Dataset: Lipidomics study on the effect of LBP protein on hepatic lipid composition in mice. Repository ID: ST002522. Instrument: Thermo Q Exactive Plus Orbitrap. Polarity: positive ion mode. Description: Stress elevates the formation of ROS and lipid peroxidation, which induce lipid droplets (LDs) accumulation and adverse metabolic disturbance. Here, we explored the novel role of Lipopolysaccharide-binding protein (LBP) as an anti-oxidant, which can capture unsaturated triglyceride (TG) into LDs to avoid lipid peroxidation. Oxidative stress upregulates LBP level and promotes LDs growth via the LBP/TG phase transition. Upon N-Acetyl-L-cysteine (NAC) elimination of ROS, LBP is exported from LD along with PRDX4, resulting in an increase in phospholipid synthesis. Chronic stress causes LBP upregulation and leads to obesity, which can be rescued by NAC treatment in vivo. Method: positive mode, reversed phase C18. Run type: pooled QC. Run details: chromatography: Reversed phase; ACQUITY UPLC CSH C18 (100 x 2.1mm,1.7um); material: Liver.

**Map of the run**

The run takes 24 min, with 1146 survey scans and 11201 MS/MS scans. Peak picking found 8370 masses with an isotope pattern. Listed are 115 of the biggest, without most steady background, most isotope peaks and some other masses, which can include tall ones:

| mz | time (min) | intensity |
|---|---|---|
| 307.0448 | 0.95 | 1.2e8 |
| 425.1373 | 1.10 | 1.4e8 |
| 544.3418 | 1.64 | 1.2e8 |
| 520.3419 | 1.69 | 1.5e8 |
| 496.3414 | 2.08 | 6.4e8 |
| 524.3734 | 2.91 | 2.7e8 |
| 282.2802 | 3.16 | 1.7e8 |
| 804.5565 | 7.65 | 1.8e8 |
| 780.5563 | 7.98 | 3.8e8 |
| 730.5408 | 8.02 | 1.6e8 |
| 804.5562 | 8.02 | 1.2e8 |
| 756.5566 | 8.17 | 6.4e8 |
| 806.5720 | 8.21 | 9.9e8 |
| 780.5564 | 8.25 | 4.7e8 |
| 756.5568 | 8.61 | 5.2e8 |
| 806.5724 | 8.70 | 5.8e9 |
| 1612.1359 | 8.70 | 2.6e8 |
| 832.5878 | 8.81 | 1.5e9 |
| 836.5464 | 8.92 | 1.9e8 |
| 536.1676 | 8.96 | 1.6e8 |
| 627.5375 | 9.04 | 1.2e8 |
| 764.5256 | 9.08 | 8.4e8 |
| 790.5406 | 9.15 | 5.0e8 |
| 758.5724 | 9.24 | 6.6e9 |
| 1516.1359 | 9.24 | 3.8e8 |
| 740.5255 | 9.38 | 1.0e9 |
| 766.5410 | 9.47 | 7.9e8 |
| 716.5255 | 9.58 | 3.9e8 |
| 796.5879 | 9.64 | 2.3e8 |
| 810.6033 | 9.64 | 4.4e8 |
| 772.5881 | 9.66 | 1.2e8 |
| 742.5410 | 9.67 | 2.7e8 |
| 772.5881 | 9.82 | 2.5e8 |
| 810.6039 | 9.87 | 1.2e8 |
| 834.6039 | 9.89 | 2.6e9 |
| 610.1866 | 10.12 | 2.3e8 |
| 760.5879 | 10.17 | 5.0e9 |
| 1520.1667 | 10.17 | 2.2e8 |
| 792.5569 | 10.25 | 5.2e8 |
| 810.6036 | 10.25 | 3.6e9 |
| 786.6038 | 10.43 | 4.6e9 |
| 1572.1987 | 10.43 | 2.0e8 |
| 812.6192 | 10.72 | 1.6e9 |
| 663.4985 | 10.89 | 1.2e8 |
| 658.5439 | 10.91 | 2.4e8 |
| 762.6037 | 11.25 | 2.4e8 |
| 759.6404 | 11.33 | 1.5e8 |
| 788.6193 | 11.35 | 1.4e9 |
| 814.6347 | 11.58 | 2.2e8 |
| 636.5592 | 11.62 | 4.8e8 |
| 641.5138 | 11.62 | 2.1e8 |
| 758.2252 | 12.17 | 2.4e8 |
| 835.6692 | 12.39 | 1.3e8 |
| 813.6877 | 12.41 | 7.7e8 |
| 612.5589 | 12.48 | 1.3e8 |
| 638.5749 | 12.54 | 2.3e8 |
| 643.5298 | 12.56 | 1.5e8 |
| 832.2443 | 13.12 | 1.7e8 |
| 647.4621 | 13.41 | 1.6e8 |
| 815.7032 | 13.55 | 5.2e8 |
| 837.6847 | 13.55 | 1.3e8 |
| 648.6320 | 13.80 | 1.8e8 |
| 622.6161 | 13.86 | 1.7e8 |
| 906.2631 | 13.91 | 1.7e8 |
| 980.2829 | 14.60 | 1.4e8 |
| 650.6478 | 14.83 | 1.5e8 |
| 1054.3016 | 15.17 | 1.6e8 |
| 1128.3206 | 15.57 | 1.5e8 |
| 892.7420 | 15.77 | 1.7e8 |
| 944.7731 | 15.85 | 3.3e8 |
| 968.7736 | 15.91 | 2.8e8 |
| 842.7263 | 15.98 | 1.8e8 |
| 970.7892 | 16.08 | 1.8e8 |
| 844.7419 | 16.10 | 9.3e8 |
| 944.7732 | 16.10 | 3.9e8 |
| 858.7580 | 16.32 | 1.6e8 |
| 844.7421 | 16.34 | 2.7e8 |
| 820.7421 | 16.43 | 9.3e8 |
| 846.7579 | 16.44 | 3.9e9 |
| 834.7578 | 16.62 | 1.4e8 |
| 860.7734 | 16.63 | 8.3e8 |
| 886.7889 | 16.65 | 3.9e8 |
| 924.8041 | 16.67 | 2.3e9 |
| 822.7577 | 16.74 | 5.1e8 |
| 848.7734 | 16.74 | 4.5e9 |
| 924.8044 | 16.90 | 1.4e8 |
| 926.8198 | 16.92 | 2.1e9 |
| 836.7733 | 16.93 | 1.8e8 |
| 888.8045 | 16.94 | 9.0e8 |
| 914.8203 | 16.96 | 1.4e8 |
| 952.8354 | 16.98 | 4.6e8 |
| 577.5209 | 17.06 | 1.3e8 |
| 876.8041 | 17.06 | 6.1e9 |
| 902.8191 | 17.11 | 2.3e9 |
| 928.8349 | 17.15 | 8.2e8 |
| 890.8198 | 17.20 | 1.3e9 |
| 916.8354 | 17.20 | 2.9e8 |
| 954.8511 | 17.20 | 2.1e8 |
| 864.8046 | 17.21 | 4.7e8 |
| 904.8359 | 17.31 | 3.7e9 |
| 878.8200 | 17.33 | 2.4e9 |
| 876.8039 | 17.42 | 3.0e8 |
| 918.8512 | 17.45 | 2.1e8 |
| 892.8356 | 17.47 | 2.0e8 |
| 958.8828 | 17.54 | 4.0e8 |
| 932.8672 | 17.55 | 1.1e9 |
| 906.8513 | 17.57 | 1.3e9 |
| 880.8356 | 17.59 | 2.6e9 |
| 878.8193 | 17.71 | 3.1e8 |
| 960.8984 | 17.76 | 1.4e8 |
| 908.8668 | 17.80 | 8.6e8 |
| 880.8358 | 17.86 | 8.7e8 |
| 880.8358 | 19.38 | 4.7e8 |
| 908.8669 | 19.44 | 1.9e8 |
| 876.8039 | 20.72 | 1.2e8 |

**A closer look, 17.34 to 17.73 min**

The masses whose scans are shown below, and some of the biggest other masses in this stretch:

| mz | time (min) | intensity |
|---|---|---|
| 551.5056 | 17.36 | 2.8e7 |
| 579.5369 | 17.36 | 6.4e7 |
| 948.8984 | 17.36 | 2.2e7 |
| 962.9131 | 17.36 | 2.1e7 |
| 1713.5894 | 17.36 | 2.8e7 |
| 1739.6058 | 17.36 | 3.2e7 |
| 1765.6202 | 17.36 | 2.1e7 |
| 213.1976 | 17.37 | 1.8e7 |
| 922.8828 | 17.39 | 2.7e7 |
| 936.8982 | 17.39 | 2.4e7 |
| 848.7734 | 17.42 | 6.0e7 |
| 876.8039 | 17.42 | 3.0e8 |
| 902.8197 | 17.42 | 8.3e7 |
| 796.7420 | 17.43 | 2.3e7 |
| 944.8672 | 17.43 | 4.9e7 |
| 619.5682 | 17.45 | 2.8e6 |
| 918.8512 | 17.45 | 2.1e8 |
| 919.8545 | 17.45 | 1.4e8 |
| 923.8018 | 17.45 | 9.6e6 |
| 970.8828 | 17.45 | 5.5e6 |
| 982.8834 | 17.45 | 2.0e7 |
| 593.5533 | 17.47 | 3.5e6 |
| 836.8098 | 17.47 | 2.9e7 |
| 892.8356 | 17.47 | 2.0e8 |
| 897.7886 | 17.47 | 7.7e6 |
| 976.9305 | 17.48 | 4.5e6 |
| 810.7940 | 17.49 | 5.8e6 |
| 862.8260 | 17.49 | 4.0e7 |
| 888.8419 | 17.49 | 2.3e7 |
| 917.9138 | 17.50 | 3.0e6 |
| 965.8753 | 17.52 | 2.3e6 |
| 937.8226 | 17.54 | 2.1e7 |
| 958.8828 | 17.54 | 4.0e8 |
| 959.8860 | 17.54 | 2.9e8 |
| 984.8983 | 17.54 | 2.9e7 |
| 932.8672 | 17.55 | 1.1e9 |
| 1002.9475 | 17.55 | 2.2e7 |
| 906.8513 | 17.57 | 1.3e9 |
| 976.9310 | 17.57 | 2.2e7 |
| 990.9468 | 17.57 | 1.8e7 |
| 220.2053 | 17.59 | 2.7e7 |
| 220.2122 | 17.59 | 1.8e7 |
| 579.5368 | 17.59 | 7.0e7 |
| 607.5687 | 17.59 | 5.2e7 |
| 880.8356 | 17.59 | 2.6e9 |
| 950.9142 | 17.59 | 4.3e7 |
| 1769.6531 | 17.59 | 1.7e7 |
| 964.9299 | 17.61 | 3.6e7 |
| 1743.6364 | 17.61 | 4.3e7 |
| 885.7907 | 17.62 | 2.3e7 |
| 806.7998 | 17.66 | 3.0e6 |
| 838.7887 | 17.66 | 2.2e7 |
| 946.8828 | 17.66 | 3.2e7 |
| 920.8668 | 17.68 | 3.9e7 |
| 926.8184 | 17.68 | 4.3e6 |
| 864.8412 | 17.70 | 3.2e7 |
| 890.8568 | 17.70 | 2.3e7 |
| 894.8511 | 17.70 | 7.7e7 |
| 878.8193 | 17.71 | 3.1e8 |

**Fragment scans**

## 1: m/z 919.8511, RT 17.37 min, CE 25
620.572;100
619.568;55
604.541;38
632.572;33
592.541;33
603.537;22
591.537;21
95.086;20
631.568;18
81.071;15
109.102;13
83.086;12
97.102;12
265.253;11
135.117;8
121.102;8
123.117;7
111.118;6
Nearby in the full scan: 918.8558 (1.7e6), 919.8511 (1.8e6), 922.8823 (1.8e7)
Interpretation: Composition C58H112NO6+; not identified further. The selected precursor is its M+1 isotope peak.

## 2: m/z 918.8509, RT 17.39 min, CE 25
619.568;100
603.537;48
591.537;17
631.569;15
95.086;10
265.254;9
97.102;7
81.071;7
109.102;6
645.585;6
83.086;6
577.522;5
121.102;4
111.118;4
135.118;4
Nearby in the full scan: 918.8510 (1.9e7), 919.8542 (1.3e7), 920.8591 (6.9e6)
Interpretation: triacylglycerol; TG 55:2; C58H108O6; [M+NH4]+.
Peak assignments: 81.071 C6H9+ | 83.086 C6H11+ | 95.086 C7H11+ | 97.102 C7H13+ | 109.102 C8H13+ | 111.118 C8H15+ | 121.102 C9H13+ | 135.118 C10H15+ | 265.254 C18H33O+ | 577.522 C37H69O4+ | 591.537 C38H71O4+ | 603.537 C39H71O4+ | 619.568 C40H75O4+ | 631.569 C41H75O4+ | 645.585 C42H77O4+

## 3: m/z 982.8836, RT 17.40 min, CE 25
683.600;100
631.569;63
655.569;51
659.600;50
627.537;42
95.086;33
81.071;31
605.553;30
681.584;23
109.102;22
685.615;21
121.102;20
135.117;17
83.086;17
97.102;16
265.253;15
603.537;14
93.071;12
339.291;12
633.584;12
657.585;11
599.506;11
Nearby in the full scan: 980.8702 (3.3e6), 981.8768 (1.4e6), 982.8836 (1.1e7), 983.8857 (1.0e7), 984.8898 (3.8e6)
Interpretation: Lipid: TG 60:5 (C63H112O6, [M+NH4]+). Sum composition; the individual chains are not resolved.
Peak assignments: 81.071 C6H9+ | 83.086 C6H11+ | 93.071 C7H9+ | 95.086 C7H11+ | 97.102 C7H13+ | 109.102 C8H13+ | 121.102 C9H13+ | 135.117 C10H15+ | 339.291 C21H39O3+ | 599.506 C39H67O4+ | 603.537 C39H71O4+ | 605.553 C39H73O4+ | 627.537 C41H71O4+ | 631.569 C41H75O4+ | 655.569 C43H75O4+ | 657.585 C43H77O4+ | 681.584 C45H77O4+ | 683.600 C45H79O4+

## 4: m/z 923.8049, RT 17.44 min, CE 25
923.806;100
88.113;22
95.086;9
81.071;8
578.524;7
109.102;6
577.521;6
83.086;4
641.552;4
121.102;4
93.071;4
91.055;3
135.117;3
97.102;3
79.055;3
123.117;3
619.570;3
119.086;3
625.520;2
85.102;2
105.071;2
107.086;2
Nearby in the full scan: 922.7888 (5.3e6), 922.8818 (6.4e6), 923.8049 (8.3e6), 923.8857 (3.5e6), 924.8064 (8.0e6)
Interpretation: Composition C58H108NaO6+; not identified further. Likely class: Glycerolipids.
Peak assignments: 79.055 C6H7+ | 81.071 C6H9+ | 83.086 C6H11+ | 85.102 C6H13+ | 91.055 C7H7+ | 93.071 C7H9+ | 95.086 C7H11+ | 97.102 C7H13+ | 105.071 C8H9+ | 107.086 C8H11+ | 109.102 C8H13+ | 119.086 C9H11+ | 121.102 C9H13+ | 123.117 C9H15+ | 135.117 C10H15+ | 577.521 C35H70NaO4+ | 625.520 C39H70NaO4+ | 641.552 C40H74NaO4+ | 923.806 C58H108NaO6+ (precursor)

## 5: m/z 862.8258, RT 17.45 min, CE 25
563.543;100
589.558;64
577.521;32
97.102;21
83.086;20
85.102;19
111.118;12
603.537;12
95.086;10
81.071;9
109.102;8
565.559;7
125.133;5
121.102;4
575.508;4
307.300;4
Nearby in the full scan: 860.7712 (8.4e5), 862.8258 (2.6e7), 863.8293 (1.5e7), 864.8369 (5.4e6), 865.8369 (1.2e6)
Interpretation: Likely formula C55H104O5 ([M+NH4]+, ion C55H108NO5+). Likely class: Glycerolipids.
Peak assignments: 81.071 C6H9+ | 83.086 C6H11+ | 85.102 C6H13+ | 95.086 C7H11+ | 97.102 C7H13+ | 109.102 C8H13+ | 111.118 C8H15+ | 121.102 C9H13+ | 125.133 C9H17+ | 563.543 C37H71O3+ | 565.559 C37H73O3+ | 577.521 C37H69O4+ | 589.558 C39H73O3+

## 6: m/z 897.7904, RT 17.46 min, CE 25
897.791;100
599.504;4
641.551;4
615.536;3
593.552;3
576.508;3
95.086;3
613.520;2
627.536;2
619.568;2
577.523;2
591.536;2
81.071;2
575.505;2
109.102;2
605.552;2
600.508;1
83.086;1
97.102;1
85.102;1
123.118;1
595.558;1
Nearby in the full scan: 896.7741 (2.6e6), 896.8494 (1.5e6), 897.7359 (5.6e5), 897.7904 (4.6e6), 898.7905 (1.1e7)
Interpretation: By mass alone: 123.118 C9H15+, 109.102 C8H13+, 97.102 C7H13+, 95.086 C7H11+, 85.102 C6H13+, 83.086 C6H11+, 81.071 C6H9+.

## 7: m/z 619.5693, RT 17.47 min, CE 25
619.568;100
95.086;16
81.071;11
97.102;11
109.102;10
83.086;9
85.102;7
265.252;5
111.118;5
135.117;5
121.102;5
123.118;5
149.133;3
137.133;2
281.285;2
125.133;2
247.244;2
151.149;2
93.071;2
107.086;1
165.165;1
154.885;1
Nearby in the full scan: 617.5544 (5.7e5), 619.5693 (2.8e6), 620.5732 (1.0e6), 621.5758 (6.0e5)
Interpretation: Elutes with scan 2, which has this ion among its fragments, so it may be a piece formed before the scan. Without that clue: Composition C40H75O4+; not identified further. Likely class: Glycerolipids.
Peak assignments: 81.071 C6H9+ | 83.086 C6H11+ | 85.102 C6H13+ | 93.071 C7H9+ | 95.086 C7H11+ | 97.102 C7H13+ | 107.086 C8H11+ | 109.102 C8H13+ | 111.118 C8H15+ | 121.102 C9H13+ | 123.118 C9H15+ | 125.133 C9H17+ | 135.117 C10H15+ | 137.133 C10H17+ | 149.133 C11H17+ | 151.149 C11H19+ | 165.165 C12H21+ | 247.244 C18H31+ | 619.568 C40H75O4+ (precursor)

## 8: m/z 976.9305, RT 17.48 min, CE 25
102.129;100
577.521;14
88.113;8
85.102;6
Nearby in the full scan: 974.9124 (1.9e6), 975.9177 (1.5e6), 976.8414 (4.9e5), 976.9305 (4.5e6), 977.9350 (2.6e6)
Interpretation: Tentative composition C62H122NO6+.
Peak assignments: 85.102 C6H13+ | 577.521 C37H69O4+

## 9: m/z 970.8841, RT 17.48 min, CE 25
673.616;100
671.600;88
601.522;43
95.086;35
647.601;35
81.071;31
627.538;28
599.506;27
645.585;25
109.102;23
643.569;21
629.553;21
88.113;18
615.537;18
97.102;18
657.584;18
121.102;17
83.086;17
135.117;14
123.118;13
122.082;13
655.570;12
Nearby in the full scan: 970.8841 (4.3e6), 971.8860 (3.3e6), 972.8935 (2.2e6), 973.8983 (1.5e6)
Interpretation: Composition C62H116NO6+; not identified further. Likely class: Glycerolipids.
Peak assignments: 81.071 C6H9+ | 83.086 C6H11+ | 95.086 C7H11+ | 97.102 C7H13+ | 109.102 C8H13+ | 121.102 C9H13+ | 123.118 C9H15+ | 135.117 C10H15+ | 599.506 C39H67O4+ | 601.522 C39H69O4+ | 615.537 C40H71O4+ | 627.538 C41H71O4+ | 629.553 C41H73O4+ | 643.569 C42H75O4+ | 645.585 C42H77O4+ | 647.601 C42H79O4+ | 655.570 C43H75O4+ | 657.584 C43H77O4+ | 671.600 C44H79O4+ | 673.616 C44H81O4+

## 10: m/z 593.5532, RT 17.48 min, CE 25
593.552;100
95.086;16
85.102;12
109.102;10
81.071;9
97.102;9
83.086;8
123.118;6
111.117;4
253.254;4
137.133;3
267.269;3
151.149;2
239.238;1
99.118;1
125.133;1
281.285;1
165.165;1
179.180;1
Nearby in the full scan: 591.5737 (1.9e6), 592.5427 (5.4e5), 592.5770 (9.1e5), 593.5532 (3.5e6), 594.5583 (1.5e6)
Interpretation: Composition C38H73O4+; not identified further. Likely class: Glycerolipids.
Peak assignments: 81.071 C6H9+ | 83.086 C6H11+ | 85.102 C6H13+ | 95.086 C7H11+ | 97.102 C7H13+ | 99.118 C7H15+ | 109.102 C8H13+ | 111.117 C8H15+ | 123.118 C9H15+ | 125.133 C9H17+ | 137.133 C10H17+ | 151.149 C11H19+ | 165.165 C12H21+ | 179.180 C13H23+ | 239.238 C16H31O+ | 253.254 C17H33O+ | 267.269 C18H35O+ | 281.285 C19H37O+ | 593.552 C38H73O4+ (precursor)

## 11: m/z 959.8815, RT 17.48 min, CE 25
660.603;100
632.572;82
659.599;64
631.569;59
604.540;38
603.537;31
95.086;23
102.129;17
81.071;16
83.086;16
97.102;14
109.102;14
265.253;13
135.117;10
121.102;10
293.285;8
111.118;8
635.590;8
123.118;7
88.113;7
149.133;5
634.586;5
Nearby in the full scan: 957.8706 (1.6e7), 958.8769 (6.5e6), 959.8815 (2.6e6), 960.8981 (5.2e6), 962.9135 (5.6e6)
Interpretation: Tentative composition C60H115N2O6+. Another ion of the same compound would help confirm this.
Peak assignments: 81.071 C6H9+ | 83.086 C6H11+ | 88.113 C5H14N+ | 95.086 C7H11+ | 97.102 C7H13+ | 102.129 C6H16N+ | 109.102 C8H13+ | 111.118 C8H15+ | 121.102 C9H13+ | 123.118 C9H15+ | 135.117 C10H15+ | 149.133 C11H17+ | 293.285 C20H37O+ | 603.537 C34H71N2O6+ | 659.599 C38H79N2O6+

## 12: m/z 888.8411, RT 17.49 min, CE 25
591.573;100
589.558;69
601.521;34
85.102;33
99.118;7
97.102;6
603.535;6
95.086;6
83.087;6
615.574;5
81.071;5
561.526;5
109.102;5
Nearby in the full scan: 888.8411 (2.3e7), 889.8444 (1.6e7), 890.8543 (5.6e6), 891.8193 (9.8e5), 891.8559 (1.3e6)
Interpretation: Tentative composition C57H110NO5+.
Peak assignments: 81.071 C6H9+ | 83.087 C6H11+ | 85.102 C6H13+ | 95.086 C7H11+ | 97.102 C7H13+ | 99.118 C7H15+ | 109.102 C8H13+ | 589.558 C39H73O3+ | 591.573 C39H75O3+ | 615.574 C41H75O3+

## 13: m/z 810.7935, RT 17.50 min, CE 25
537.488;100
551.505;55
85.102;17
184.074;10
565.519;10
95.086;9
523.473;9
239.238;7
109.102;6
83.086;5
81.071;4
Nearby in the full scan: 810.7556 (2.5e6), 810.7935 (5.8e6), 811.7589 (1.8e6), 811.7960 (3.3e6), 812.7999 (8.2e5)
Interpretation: Composition C51H104NO5+; not identified further. This scan alone may not settle the call. Much of the strong signal is not assigned to this ion.

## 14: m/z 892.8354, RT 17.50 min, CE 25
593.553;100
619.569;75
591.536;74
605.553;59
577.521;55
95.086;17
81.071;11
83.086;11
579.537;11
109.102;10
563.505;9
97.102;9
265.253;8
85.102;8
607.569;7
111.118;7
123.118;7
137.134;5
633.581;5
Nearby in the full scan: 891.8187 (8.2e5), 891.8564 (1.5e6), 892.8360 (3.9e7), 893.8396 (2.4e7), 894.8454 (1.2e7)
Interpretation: [M+NH4]+ of TG 53:1, C56H106O6 (rule-based lipid annotation).
Peak assignments: 81.071 C6H9+ | 83.086 C6H11+ | 85.102 C6H13+ | 95.086 C7H11+ | 97.102 C7H13+ | 109.102 C8H13+ | 111.118 C8H15+ | 123.118 C9H15+ | 137.134 C10H17+ | 579.537 C37H71O4+ | 593.553 C38H73O4+ | 605.553 C39H73O4+ | 607.569 C39H75O4+ | 619.569 C40H75O4+

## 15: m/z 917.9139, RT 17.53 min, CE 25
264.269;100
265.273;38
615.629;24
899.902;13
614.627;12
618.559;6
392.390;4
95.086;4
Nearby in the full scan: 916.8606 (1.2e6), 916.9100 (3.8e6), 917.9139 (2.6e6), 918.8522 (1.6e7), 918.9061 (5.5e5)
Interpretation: Tentative composition C60H118NO4+. The selected precursor is its M+1 isotope peak.

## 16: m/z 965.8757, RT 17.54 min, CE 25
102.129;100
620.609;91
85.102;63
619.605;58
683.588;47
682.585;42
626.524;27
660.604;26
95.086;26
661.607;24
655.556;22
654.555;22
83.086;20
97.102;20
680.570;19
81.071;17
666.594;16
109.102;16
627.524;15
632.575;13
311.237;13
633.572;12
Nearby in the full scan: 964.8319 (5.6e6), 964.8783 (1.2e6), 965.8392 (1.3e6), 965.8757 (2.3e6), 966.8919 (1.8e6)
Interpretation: By mass alone: 109.102 C8H13+, 102.129 C6H16N+, 97.102 C7H13+, 95.086 C7H11+, 85.102 C6H13+, 83.086 C6H11+, 81.071 C6H9+.

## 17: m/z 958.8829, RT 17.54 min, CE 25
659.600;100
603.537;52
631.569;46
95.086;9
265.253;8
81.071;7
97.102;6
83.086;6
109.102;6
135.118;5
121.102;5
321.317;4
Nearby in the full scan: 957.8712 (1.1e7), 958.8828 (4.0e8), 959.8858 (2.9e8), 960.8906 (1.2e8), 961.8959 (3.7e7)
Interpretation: Level 3: TG 58:3 | C61H112O6 | [M+NH4]+.
Peak assignments: 81.071 C6H9+ | 83.086 C6H11+ | 95.086 C7H11+ | 97.102 C7H13+ | 109.102 C8H13+ | 121.102 C9H13+ | 135.118 C10H15+ | 321.317 C22H41O+ | 603.537 C39H71O4+ | 631.569 C41H75O4+

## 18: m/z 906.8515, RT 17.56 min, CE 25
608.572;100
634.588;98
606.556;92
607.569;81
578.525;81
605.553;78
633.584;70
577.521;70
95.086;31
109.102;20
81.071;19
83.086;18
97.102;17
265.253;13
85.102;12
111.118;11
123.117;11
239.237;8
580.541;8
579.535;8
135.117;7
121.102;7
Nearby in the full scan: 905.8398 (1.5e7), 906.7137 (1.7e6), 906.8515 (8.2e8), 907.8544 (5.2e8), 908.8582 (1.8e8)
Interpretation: [M+NH4]+ of TG 54:1, C57H108O6 (rule-based lipid annotation).
Peak assignments: 81.071 C6H9+ | 83.086 C6H11+ | 85.102 C6H13+ | 95.086 C7H11+ | 97.102 C7H13+ | 109.102 C8H13+ | 111.118 C8H15+ | 121.102 C9H13+ | 123.117 C9H15+ | 135.117 C10H15+ | 605.553 C39H73O4+ | 607.569 C39H75O4+ | 633.584 C41H77O4+

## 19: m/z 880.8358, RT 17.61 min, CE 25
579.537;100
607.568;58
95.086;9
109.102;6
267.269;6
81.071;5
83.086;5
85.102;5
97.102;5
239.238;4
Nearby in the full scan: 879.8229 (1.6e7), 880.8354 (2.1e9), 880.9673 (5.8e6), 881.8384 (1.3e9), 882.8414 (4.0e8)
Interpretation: [M+NH4]+ of TG 52:0, C55H106O6 (rule-based lipid annotation).
Peak assignments: 81.071 C6H9+ | 83.086 C6H11+ | 85.102 C6H13+ | 95.086 C7H11+ | 97.102 C7H13+ | 109.102 C8H13+ | 239.238 C16H31O+ | 579.537 C37H71O4+ | 607.568 C39H75O4+

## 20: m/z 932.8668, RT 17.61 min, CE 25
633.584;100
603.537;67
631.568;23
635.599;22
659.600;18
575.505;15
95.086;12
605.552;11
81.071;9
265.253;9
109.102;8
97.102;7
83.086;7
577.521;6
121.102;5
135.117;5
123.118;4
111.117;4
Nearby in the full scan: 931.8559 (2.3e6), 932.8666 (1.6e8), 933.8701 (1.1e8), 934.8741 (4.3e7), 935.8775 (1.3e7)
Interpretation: Lipid: TG 56:2 (C59H110O6, [M+NH4]+).
Peak assignments: 81.071 C6H9+ | 83.086 C6H11+ | 95.086 C7H11+ | 97.102 C7H13+ | 109.102 C8H13+ | 111.117 C8H15+ | 121.102 C9H13+ | 123.118 C9H15+ | 135.117 C10H15+ | 633.584 C41H77O4+

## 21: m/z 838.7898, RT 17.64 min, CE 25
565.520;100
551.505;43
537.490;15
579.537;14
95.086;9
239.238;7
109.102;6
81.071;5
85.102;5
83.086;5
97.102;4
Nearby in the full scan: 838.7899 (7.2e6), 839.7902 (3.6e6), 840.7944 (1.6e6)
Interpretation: Lipid: TG 49:0 (C52H100O6, [M+NH4]+).
Peak assignments: 81.071 C6H9+ | 83.086 C6H11+ | 85.102 C6H13+ | 95.086 C7H11+ | 97.102 C7H13+ | 109.102 C8H13+

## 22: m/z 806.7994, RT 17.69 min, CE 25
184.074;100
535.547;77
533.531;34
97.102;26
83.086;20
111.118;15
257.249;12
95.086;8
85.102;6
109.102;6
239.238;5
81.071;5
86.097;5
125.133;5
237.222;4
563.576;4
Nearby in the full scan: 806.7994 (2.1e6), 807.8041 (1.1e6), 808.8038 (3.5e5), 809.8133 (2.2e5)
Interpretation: By mass alone: 111.118 C8H15+, 109.102 C8H13+, 97.102 C7H13+, 95.086 C7H11+, 85.102 C6H13+, 83.086 C6H11+, 81.071 C6H9+.

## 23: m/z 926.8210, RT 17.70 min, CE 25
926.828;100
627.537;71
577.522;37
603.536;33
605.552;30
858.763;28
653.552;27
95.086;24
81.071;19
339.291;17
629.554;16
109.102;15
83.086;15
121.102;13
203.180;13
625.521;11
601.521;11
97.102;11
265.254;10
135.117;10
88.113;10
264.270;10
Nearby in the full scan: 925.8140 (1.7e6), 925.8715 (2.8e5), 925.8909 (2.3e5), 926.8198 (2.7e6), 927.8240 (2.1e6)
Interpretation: Composition C59H108NO6+; not identified further. Likely class: Glycerolipids.
Peak assignments: 81.071 C6H9+ | 83.086 C6H11+ | 95.086 C7H11+ | 97.102 C7H13+ | 109.102 C8H13+ | 121.102 C9H13+ | 135.117 C10H15+ | 203.180 C15H23+ | 264.270 C18H34N+ | 265.254 C18H33O+ | 339.291 C21H39O3+ | 577.522 C37H69O4+ | 629.554 C41H73O4+ | 858.763 C54H100NO6+ loss of C5H8 | 926.828 C59H108NO6+ (precursor)

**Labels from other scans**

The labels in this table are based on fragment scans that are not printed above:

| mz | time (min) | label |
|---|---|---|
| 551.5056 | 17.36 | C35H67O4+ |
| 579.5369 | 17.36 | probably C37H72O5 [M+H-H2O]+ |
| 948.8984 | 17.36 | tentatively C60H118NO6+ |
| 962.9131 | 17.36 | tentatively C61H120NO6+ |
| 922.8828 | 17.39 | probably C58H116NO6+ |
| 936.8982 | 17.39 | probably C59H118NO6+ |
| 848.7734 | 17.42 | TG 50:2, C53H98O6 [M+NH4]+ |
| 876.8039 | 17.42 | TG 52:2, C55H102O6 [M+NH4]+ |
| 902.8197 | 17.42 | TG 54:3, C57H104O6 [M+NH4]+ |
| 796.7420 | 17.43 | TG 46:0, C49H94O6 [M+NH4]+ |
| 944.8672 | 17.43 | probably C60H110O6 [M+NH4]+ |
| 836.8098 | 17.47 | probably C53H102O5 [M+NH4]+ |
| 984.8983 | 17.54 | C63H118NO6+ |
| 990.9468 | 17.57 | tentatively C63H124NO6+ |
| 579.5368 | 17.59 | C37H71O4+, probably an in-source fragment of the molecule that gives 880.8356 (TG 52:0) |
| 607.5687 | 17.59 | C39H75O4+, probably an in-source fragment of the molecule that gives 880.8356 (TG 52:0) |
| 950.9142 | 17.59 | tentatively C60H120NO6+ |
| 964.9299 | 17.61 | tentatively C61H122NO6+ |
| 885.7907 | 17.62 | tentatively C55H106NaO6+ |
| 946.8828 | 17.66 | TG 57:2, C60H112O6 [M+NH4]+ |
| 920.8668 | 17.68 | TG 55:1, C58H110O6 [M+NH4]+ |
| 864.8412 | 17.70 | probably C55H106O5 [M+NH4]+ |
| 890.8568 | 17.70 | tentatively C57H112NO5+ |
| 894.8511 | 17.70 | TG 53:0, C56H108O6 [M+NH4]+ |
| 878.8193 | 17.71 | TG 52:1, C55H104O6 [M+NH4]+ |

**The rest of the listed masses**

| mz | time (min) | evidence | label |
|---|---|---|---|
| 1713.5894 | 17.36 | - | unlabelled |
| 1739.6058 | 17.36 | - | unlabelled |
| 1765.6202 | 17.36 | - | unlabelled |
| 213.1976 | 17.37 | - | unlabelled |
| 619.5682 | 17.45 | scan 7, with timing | C40H75O4+, probably an in-source fragment of the molecule that gives 918.8512 (TG 55:2) |
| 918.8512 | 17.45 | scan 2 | TG 55:2, C58H108O6 [M+NH4]+ |
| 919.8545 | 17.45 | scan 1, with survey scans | probably an isotope peak of 918.8512 |
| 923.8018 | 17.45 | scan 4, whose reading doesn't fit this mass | unlabelled |
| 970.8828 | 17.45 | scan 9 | C62H116NO6+ |
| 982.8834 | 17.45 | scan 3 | TG 60:5, C63H112O6 [M+NH4]+ |
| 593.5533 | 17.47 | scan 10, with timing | C38H73O4+, probably an in-source fragment of the molecule that gives 892.8356 (TG 53:1) |
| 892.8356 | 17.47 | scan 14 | TG 53:1, C56H106O6 [M+NH4]+ |
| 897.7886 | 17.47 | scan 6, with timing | probably [M+Na]+ of the molecule that gives 892.8356 (TG 53:1) |
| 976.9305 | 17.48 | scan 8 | tentatively C62H122NO6+ |
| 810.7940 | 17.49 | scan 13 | probably C51H104NO5+ (the spectrum may be mixed) |
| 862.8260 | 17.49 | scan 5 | probably C55H104O5 [M+NH4]+ |
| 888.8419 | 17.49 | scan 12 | tentatively C57H110NO5+ |
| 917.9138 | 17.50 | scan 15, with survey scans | probably an isotope peak of 916.9104 |
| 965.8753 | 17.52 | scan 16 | unlabelled |
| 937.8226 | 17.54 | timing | probably [M+Na]+ of the molecule that gives 932.8672 (TG 56:2) |
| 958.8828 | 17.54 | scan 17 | TG 58:3, C61H112O6 [M+NH4]+ |
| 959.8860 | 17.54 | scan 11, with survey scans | probably an isotope peak of 958.8828, and not the ion that its scan alone suggests |
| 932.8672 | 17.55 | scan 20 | TG 56:2, C59H110O6 [M+NH4]+ |
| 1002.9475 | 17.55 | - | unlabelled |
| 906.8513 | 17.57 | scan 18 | TG 54:1, C57H108O6 [M+NH4]+ |
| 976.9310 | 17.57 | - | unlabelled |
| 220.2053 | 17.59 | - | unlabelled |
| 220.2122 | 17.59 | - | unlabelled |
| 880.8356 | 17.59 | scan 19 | TG 52:0, C55H106O6 [M+NH4]+ |
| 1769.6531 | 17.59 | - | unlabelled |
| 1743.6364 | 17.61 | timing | probably [2M+NH4]+ of the molecule that gives 880.8356 (TG 52:0) |
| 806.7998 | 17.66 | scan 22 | unlabelled |
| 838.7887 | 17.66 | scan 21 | TG 49:0, C52H100O6 [M+NH4]+ |
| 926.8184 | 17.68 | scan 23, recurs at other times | C59H108NO6+ (perhaps background, or a peak's tail) |

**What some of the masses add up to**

- At 17.45 min, 2 masses probably come from one molecule, TG 55:2 (C58H108O6): 918.8512 [M+NH4]+ and 619.5682 fragment.
- At 17.47 min, 3 masses probably come from one molecule, TG 53:1 (C56H106O6): 892.8356 [M+NH4]+, 897.7886 [M+Na]+ and 593.5533 fragment.
- At 17.55 min, 2 masses probably come from one molecule, TG 56:2 (C59H110O6): 932.8672 [M+NH4]+ and 937.8226 [M+Na]+.
- At 17.59 min, 4 masses probably come from one molecule, TG 52:0 (C55H106O6): 880.8356 [M+NH4]+, 1743.6364 [2M+NH4]+, 579.5368 fragment and 607.5687 fragment.